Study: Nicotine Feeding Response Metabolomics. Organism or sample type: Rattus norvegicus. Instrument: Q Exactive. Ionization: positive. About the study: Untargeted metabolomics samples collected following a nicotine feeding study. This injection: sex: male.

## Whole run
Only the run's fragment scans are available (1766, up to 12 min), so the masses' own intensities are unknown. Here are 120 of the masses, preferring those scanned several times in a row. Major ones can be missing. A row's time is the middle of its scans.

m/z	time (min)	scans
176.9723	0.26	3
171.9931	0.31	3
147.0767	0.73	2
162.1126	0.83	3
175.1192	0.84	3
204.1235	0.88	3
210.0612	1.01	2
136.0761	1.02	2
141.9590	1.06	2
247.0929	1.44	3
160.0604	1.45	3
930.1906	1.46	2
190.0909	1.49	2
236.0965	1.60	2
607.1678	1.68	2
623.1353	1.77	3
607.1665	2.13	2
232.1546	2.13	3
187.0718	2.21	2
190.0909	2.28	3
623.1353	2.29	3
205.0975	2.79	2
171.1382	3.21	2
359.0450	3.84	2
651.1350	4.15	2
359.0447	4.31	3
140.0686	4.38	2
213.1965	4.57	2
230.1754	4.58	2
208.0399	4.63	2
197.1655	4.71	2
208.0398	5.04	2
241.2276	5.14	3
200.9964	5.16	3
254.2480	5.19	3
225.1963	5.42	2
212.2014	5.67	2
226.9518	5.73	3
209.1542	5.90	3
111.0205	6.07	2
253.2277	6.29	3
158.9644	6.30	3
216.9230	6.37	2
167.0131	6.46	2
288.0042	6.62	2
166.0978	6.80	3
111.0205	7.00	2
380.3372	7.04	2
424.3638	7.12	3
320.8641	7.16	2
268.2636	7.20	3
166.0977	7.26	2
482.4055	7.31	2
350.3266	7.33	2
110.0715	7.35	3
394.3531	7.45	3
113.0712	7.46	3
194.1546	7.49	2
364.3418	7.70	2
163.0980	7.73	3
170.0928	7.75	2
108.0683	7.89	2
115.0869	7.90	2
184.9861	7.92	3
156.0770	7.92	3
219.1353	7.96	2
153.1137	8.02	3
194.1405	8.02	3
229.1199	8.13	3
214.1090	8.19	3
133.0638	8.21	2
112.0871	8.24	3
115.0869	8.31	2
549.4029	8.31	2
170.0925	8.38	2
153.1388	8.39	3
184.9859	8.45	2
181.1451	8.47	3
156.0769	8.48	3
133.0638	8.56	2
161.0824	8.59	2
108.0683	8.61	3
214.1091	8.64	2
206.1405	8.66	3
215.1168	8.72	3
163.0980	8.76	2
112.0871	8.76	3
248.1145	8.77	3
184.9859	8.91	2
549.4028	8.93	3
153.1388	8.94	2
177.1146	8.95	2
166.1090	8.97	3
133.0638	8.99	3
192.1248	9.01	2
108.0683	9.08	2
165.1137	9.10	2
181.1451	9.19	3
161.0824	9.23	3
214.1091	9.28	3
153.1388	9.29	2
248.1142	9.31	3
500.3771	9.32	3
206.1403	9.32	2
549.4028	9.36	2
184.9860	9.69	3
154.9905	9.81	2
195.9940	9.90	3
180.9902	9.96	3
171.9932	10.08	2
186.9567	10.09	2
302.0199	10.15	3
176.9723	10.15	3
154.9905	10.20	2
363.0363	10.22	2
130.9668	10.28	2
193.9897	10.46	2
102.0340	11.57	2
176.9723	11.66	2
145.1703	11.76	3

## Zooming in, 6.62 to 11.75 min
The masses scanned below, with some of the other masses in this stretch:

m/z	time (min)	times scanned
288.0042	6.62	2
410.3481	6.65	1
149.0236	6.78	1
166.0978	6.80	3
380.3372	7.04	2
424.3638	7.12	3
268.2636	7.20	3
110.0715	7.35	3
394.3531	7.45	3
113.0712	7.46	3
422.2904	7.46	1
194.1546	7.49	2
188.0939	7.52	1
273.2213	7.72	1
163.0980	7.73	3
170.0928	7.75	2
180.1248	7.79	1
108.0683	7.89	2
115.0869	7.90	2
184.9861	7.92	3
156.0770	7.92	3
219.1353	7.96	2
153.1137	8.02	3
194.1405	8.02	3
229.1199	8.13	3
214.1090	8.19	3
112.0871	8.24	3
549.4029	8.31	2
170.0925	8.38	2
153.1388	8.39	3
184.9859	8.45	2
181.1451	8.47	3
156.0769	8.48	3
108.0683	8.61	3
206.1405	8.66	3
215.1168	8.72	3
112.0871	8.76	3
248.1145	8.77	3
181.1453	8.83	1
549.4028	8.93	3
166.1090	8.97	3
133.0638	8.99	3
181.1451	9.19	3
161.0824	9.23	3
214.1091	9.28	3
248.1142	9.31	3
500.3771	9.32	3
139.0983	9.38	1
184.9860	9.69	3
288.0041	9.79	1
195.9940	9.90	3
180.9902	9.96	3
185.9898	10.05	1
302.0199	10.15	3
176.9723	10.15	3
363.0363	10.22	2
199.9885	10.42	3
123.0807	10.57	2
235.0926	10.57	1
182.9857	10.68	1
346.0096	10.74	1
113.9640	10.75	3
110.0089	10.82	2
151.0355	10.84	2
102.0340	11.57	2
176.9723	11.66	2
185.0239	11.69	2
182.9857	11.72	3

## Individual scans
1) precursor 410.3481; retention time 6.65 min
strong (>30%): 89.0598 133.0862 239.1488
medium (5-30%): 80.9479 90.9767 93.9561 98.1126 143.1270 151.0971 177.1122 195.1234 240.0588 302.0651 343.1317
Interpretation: C21H48NO6+; most likely C21H44O6 as [M+NH4]+. No structure assigned.
Chance of each structure for C21H44O6 [M+NH4]+: 43% 2-[2-[2-[2-(2-undecoxyethoxy)ethoxy]ethoxy]ethoxy]ethanol, CCCCCCCCCCCOCCOCCOCCOCCOCCO; 19% CCCCCCCCCC(C)OCCOCCOCCOCCOCCO; 6% CCCCCCCCC(CC)OCCOCCOCCOCCOCCO; 32% something else
Annotated peaks: 239.1488 C10H23O6+ (C11H25N lost); 195.1234 C8H19O5+; 151.0971 C6H15O4+

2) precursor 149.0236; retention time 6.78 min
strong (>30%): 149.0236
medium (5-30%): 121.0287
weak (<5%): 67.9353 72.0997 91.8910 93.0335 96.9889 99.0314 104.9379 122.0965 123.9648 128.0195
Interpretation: Composition C8H5O3+; not identified further. May be an in-source fragment.
Annotated peaks: 149.0236 C8H5O3+ (precursor); 121.0287 C7H5O2+ (CO lost); 93.0335 C6H5O+ (C2O2 lost)

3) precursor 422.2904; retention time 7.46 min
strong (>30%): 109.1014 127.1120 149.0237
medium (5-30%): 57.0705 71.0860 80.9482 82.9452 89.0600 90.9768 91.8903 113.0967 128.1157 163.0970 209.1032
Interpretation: Composition C24H40NO5+; not identified further.
Chance of each structure for C24H36O5 [M+NH4]+: 11% CCCCC(CC)COC(=O)c1ccccc1C(=O)OCC(CC)CCC(C)=O (in silico); 89% something else
Annotated peaks: 163.0970 C7H15O4+; 149.0237 C8H5O3+; 127.1120 C8H15O+; 113.0967 C7H13O+; 109.1014 C8H13+; 71.0860 C5H11+; 57.0705 C4H9+

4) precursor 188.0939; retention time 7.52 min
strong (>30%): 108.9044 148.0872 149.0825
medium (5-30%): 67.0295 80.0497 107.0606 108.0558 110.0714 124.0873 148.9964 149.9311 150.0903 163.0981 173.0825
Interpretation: Tentative composition C9H10N5+. This spectrum alone may not be enough to confirm it.
Annotated peaks: 149.0825 C7H9N4+ (C2HN lost); 148.0872 C8H10N3+ (CN2 lost); 110.0714 C5H8N3+ (C4H2N2 lost); 108.0558 C5H6N3+ (C4H4N2 lost); 107.0606 C6H7N2+ (C3H3N3 lost); 80.0497 C5H6N+ (C4H4N4 lost); 67.0295 C3H3N2+ (C6H7N3 lost)

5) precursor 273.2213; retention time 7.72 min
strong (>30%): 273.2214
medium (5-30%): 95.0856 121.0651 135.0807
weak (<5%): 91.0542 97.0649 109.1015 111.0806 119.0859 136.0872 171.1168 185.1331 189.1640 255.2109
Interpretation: Composition C19H29O+; not identified further.
Chance of each structure for C19H28O [M+H]+: 5% CC12CCC3C(CCC4CCCCC43C)C1=CC(=O)C2 (in silico); 5% CC12CCCC1C1CCC3CC=CC(=O)C3(C)C1CC2; 90% something else
Annotated peaks: 273.2214 C19H29O+ (precursor); 255.2109 C19H27+ (H2O lost); 189.1640 C14H21+ (C5H8O lost); 185.1331 C14H17+ (C5H12O lost); 171.1168 C13H15+ (C6H14O lost); 135.0807 C9H11O+ (C10H18 lost); 121.0651 C8H9O+ (C11H20 lost); 119.0859 C9H11+ (C10H18O lost); 111.0806 C7H11O+ (C12H18 lost); 109.1015 C8H13+ (C11H16O lost); 97.0649 C6H9O+ (C13H20 lost); 95.0856 C7H11+ (C12H18O lost); 91.0542 C7H7+ (C12H22O lost)

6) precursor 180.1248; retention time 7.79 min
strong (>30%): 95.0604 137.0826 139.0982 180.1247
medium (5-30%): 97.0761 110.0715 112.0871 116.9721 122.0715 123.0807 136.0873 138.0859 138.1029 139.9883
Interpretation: Composition C8H14N5+; not identified further.
Annotated peaks: 180.1247 C8H14N5+ (precursor); 139.0982 C6H11N4+ (C2H3N lost); 138.1029 C7H12N3+ (CH2N2 lost); 137.0826 C6H9N4+ (C2H5N lost); 136.0873 C7H10N3+ (CH4N2 lost); 122.0715 C6H8N3+ (C2H6N2 lost); 112.0871 C5H10N3+ (C3H4N2 lost); 110.0715 C5H8N3+ (C3H6N2 lost); 97.0761 C5H9N2+ (C3H5N3 lost); 95.0604 C5H7N2+ (C3H7N3 lost)

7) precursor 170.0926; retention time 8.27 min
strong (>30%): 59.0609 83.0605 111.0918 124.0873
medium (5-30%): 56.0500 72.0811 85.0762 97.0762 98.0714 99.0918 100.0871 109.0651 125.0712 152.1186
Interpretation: C7H12N3O2+; most likely C7H11N3O2 as [M+H]+. No structure assigned.
Chance of each structure: 6% 1-Methyl-L-histidine, Cn1cnc(CC(N)C(=O)O)c1 as [M+H]+; 6% 3-methylhistidine, C[n+]1c[nH]cc1CC(N)C(=O)O as [M+H]+; 4% 2-(1H-imidazol-5-ylmethylamino)propanoic acid, CC(NCc1cnc[nH]1)C(=O)O as [M+H]+; 84% something else
Annotated peaks: 125.0712 C6H9N2O+ (CH3NO lost); 124.0873 C6H10N3+ (CH2O2 lost); 111.0918 C6H11N2+ (CHNO2 lost); 100.0871 C4H10N3+ (C3H2O2 lost); 99.0918 C5H11N2+ (C2HNO2 lost); 98.0714 C4H8N3+ (C3H4O2 lost); 97.0762 C5H9N2+ (C2H3NO2 lost); 85.0762 C4H9N2+ (C3H3NO2 lost); 83.0605 C4H7N2+ (C3H5NO2 lost); 72.0811 C4H10N+ (C3H2N2O2 lost); 59.0609 C2H7N2+ (C5H5NO2 lost); 56.0500 C3H6N+ (C4H6N2O2 lost)

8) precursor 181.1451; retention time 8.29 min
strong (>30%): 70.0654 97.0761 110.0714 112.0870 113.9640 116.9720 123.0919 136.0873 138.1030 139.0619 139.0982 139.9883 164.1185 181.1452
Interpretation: Composition C9H17N4+; not identified further.
Annotated peaks: 181.1452 C9H17N4+ (precursor); 164.1185 C9H14N3+ (NH3 lost); 139.0982 C6H11N4+ (C3H6 lost); 138.1030 C7H12N3+ (C2H5N lost); 136.0873 C7H10N3+ (C2H7N lost); 123.0919 C7H11N2+ (C2H6N2 lost); 112.0870 C5H10N3+ (C4H7N lost); 110.0714 C5H8N3+ (C4H9N lost); 97.0761 C5H9N2+ (C4H8N2 lost); 70.0654 C4H8N+ (C5H9N3 lost)

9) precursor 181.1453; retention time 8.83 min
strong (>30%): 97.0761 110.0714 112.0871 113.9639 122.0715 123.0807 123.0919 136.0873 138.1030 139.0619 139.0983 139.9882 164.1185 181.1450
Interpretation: Composition C9H17N4+; not identified further.
Annotated peaks: 181.1450 C9H17N4+ (precursor); 164.1185 C9H14N3+ (NH3 lost); 139.0983 C6H11N4+ (C3H6 lost); 138.1030 C7H12N3+ (C2H5N lost); 136.0873 C7H10N3+ (C2H7N lost); 123.0919 C7H11N2+ (C2H6N2 lost); 122.0715 C6H8N3+ (C3H9N lost); 112.0871 C5H10N3+ (C4H7N lost); 110.0714 C5H8N3+ (C4H9N lost); 97.0761 C5H9N2+ (C4H8N2 lost)

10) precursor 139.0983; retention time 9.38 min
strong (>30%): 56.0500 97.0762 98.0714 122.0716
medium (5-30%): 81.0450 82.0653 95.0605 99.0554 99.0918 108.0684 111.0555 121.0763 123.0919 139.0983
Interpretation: Composition C6H11N4+; not identified further.
Annotated peaks: 139.0983 C6H11N4+ (precursor); 122.0716 C6H8N3+ (NH3 lost); 99.0918 C5H11N2+ (CN2 lost); 98.0714 C4H8N3+ (C2H3N lost); 97.0762 C5H9N2+ (CH2N2 lost); 95.0605 C5H7N2+ (CH4N2 lost); 82.0653 C5H8N+ (CH3N3 lost); 81.0450 C4H5N2+ (C2H6N2 lost); 56.0500 C3H6N+ (C3H5N3 lost)

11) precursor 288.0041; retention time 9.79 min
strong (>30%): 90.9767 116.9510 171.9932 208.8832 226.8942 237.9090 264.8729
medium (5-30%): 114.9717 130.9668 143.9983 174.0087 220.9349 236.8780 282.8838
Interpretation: Reads as inorganic or metal-containing ion.

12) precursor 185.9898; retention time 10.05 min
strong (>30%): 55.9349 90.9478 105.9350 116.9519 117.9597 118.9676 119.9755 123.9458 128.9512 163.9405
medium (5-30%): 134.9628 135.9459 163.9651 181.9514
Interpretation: Reads as inorganic or metal-containing ion.

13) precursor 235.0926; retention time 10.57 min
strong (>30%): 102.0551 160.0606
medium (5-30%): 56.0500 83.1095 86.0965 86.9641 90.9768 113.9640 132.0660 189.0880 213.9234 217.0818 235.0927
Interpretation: [M+H]+ of C8H14N2O6, probably Ethylenediaminetriacetic acid, O=C(O)CNCCN(CC(=O)O)CC(=O)O.
Chance of each structure for C8H14N2O6 [M+H]+: 74% Ethylenediaminetriacetic acid, O=C(O)CNCCN(CC(=O)O)CC(=O)O; 26% something else
Annotated peaks: 235.0927 C8H15N2O6+ (precursor); 217.0818 C8H13N2O5+ (H2O lost); 189.0880 C7H13N2O4+ (CH2O2 lost); 160.0606 C6H10NO4+ (*CCN(CC(=O)O)CC(=O)O); 132.0660 C5H10NO3+ (C3H5NO3 lost); 102.0551 C4H8NO2+ (*CCNCC(=O)O); 86.0965 C5H12N+ (C3H3NO6 lost); 56.0500 C3H6N+ (C5H9NO6 lost)

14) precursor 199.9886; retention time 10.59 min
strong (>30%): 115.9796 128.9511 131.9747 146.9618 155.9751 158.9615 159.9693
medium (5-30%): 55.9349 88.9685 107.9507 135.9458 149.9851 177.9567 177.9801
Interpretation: Reads as inorganic or metal-containing ion.

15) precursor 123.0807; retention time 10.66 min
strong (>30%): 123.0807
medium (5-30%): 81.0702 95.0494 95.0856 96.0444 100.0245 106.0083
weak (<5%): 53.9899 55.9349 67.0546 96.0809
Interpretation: C8H11O+; most likely C8H10O as [M+H]+. No structure assigned.

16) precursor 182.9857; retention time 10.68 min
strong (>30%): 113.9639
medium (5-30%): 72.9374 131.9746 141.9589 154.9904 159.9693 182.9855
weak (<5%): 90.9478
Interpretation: Reads as inorganic or metal-containing ion.

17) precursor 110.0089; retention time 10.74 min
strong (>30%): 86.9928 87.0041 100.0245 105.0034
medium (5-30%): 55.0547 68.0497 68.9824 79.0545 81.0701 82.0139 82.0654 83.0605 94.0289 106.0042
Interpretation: Likely magnesium adduct ion: MgC3H4NO2+.

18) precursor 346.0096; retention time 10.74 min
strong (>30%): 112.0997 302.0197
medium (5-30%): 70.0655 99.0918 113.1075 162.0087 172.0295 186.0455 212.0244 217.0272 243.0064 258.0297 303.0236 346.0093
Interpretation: Precursor loses CO2 to 302.0197. Low-mass fragments fit 113.1075 C6H13N2+, 99.0918 C5H11N2+, 70.0655 C4H8N+. Often a marker: 70.0655 (proline immonium); isomers are possible.

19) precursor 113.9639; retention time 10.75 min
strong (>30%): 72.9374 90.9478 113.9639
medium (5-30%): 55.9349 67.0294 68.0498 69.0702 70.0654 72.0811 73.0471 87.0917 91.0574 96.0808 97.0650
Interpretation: Likely iron adduct ion: FeC2H4NO+.

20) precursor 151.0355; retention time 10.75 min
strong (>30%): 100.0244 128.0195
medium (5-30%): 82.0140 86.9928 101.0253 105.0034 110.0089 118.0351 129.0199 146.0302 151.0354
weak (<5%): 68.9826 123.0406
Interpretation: Likely magnesium adduct ion: MgC5H7N2O2+.

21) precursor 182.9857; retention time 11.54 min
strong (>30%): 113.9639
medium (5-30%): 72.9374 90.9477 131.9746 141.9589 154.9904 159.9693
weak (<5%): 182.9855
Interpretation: Reads as inorganic or metal-containing ion.

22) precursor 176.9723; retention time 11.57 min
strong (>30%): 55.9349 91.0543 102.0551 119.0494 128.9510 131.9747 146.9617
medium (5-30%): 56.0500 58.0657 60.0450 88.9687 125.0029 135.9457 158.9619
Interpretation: Likely iron adduct ion: FeC3H7NO4+.

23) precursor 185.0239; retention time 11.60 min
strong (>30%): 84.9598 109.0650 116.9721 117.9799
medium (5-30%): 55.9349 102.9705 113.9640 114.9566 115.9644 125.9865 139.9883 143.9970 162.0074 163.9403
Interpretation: Reads as inorganic or metal-containing ion. This scan alone may not settle the call.

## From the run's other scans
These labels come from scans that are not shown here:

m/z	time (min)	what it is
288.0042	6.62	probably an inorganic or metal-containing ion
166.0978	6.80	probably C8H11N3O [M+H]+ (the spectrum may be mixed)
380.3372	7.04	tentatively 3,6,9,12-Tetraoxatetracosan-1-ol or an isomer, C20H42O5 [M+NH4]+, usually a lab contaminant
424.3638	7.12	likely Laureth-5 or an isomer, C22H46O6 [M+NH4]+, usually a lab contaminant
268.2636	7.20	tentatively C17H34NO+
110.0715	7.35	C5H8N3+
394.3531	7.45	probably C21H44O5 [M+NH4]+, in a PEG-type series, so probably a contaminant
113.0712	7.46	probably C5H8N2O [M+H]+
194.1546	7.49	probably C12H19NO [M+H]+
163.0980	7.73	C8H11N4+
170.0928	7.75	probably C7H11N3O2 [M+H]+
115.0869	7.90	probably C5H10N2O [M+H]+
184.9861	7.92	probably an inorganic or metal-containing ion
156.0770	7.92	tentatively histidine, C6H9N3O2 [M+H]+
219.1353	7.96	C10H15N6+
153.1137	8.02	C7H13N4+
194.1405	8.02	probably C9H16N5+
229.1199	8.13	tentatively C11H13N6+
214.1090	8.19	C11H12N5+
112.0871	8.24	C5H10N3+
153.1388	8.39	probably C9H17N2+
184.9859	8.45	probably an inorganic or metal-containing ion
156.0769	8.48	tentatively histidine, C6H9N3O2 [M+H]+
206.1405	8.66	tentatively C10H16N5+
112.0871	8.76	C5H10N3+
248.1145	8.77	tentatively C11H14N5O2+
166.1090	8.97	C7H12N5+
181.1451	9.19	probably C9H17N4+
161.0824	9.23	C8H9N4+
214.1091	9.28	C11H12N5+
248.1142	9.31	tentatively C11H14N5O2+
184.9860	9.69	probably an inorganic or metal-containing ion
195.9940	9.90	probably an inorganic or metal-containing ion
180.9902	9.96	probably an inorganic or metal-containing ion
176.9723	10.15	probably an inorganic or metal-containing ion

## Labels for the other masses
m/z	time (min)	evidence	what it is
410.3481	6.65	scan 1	probably C21H44O6 [M+NH4]+
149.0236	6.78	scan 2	C8H5O3+
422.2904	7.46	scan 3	C24H40NO5+
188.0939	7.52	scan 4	tentatively C9H10N5+
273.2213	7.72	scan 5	C19H29O+
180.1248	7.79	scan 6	C8H14N5+
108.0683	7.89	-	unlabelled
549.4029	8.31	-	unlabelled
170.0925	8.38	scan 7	probably C7H11N3O2 [M+H]+
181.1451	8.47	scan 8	C9H17N4+
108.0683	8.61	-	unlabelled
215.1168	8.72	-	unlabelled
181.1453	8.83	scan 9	C9H17N4+
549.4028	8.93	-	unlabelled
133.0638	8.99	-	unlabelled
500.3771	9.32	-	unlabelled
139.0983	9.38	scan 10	C6H11N4+
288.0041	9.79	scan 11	probably an inorganic or metal-containing ion
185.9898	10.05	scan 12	probably an inorganic or metal-containing ion
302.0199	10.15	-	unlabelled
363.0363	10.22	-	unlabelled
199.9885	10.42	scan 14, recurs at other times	probably an inorganic or metal-containing ion (perhaps background, or a peak's tail)
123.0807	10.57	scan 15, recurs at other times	probably C8H10O [M+H]+ (perhaps background, or a peak's tail)
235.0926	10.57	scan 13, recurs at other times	likely Ethylenediaminetriacetic acid, C8H14N2O6 [M+H]+ (perhaps background, or a peak's tail)
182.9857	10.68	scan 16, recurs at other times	probably an inorganic or metal-containing ion (perhaps background, or a peak's tail)
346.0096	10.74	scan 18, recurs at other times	unlabelled (perhaps background, or a peak's tail)
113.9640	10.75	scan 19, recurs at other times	probably an iron adduct ion (perhaps background, or a peak's tail)
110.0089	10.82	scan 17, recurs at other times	probably a magnesium adduct ion (perhaps background, or a peak's tail)
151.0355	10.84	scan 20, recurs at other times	probably a magnesium adduct ion (perhaps background, or a peak's tail)
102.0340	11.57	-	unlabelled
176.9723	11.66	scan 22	probably an iron adduct ion
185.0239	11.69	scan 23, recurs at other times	probably an inorganic or metal-containing ion (perhaps background, or a peak's tail)
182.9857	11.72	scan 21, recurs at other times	probably an inorganic or metal-containing ion (perhaps background, or a peak's tail)